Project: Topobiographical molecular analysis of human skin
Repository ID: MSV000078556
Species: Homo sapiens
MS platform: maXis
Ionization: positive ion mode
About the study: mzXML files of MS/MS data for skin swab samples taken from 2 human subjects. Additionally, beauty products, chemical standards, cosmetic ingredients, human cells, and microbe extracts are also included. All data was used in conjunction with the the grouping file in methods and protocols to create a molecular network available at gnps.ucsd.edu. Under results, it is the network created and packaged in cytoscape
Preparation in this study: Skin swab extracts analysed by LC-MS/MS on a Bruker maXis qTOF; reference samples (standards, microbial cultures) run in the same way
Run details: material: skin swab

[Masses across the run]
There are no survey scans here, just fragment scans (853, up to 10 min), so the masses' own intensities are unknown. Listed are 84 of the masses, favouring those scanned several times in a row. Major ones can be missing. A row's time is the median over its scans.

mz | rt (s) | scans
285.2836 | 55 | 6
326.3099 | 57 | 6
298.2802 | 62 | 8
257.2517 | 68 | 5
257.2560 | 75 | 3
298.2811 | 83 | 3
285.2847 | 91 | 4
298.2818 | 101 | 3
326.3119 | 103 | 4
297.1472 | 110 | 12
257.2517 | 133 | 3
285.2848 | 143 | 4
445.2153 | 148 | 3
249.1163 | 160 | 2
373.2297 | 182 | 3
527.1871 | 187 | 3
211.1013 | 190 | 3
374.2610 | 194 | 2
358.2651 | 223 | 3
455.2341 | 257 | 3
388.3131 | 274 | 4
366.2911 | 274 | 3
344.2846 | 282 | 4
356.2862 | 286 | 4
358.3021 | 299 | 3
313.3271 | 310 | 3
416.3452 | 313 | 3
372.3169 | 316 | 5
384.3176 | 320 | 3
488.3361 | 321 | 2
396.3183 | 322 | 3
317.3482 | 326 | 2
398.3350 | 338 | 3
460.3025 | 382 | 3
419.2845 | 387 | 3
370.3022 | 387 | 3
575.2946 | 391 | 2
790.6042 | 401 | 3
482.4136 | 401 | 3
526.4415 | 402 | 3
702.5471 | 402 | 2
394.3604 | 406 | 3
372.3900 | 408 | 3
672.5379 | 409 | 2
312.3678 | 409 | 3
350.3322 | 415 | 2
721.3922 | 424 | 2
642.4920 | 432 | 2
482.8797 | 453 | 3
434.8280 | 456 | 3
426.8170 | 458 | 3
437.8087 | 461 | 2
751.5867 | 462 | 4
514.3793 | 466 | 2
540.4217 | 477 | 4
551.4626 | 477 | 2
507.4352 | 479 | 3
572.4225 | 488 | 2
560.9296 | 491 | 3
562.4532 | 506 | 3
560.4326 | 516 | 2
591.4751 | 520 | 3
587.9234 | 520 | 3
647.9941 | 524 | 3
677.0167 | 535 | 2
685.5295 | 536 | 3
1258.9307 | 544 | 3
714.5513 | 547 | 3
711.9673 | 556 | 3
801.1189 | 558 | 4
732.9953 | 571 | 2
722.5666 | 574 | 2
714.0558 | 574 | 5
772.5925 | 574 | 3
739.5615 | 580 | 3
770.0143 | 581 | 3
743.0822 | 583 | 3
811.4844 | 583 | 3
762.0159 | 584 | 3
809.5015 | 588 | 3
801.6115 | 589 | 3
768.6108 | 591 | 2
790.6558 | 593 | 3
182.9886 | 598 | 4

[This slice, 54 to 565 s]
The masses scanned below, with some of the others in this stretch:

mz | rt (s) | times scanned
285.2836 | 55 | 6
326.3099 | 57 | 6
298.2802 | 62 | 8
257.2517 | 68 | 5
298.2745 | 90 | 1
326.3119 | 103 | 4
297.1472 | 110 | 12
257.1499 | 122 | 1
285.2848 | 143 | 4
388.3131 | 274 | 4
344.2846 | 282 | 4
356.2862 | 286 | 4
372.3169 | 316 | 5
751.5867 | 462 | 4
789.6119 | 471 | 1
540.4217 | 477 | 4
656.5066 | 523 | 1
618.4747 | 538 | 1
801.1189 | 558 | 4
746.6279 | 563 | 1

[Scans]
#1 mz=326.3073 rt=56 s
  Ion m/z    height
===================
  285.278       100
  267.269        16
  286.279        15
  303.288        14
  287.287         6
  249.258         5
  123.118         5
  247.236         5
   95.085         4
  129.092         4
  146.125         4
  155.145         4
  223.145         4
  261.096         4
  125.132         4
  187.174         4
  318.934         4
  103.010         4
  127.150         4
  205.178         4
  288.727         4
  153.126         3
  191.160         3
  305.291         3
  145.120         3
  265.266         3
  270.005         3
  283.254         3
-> Composition C20H40NO2+; not identified further. Estimated probability 0.95.

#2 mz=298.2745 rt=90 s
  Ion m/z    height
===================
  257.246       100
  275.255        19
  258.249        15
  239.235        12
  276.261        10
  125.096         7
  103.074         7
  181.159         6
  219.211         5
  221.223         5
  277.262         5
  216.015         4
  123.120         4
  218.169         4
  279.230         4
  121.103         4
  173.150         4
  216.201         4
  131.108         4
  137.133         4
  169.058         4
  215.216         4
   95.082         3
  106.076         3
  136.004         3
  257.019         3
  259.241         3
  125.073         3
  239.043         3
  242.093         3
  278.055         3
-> Composition C18H36NO2+; not identified further. Estimated probability 0.95.

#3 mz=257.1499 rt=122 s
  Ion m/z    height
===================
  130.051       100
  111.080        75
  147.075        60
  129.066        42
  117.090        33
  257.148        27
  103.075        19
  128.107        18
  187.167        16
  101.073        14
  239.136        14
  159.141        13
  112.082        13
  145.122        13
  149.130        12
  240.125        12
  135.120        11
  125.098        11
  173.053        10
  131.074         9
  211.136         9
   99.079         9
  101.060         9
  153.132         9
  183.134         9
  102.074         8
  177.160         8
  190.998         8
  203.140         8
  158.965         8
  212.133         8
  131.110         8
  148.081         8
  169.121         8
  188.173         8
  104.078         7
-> Composition C12H21N2O4+; not identified further. Estimated probability 0.97.

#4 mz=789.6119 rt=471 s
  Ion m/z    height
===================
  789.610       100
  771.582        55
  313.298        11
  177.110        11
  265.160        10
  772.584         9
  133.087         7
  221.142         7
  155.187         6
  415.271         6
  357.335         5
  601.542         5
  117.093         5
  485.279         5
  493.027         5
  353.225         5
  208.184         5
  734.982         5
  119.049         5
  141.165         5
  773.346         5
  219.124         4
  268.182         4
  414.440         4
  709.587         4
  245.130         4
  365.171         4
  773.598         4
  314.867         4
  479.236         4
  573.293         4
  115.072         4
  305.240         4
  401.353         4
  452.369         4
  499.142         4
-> Tentative composition C40H86NO13+. What was isolated is the M+1 isotope of that ion. Estimated probability 0.51.

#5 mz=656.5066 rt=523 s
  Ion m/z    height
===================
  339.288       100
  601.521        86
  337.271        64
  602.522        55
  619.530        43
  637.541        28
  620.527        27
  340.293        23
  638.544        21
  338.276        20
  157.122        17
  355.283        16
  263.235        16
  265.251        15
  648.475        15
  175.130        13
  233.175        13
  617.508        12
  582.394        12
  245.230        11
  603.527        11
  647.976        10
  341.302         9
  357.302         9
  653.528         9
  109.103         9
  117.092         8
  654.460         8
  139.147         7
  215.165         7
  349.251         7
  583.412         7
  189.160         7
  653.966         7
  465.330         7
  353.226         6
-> Tentative composition C37H70NO8+. This spectrum alone may not be enough to confirm it.

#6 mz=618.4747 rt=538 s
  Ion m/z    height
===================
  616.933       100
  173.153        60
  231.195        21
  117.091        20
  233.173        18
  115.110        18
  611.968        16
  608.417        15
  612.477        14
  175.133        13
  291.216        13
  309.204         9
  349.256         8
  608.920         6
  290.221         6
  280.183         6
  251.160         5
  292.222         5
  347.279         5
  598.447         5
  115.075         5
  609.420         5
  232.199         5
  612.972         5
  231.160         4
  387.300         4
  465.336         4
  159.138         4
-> Tentative composition C34H66NO8+. What was isolated is the M+2 isotope of that ion. Estimated probability 0.57.

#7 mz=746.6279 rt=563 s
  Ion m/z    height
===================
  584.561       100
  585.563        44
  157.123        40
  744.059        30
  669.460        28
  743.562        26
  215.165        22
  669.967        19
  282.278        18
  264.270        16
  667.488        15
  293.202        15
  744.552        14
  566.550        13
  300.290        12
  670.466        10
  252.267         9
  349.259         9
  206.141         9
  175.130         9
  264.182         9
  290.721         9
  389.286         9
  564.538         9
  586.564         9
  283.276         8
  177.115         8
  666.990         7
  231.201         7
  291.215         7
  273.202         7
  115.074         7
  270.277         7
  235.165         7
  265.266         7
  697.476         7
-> Tentative composition C46H84NO6+. Estimated probability 0.60.

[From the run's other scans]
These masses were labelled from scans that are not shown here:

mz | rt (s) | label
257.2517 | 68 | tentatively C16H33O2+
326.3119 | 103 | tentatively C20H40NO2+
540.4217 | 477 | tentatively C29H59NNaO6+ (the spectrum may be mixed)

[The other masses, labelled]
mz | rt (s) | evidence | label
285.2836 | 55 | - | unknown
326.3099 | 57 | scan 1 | C20H40NO2+
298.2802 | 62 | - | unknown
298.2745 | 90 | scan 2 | C18H36NO2+
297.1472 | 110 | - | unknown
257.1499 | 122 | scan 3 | C12H21N2O4+
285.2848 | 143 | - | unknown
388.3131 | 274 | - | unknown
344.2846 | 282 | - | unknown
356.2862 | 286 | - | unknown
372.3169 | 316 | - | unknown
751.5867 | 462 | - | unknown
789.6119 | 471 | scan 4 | perhaps an isotope peak of C40H86NO13+
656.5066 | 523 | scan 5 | tentatively C37H70NO8+
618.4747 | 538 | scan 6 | perhaps an isotope peak of C34H66NO8+
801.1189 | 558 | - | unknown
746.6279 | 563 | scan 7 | tentatively C46H84NO6+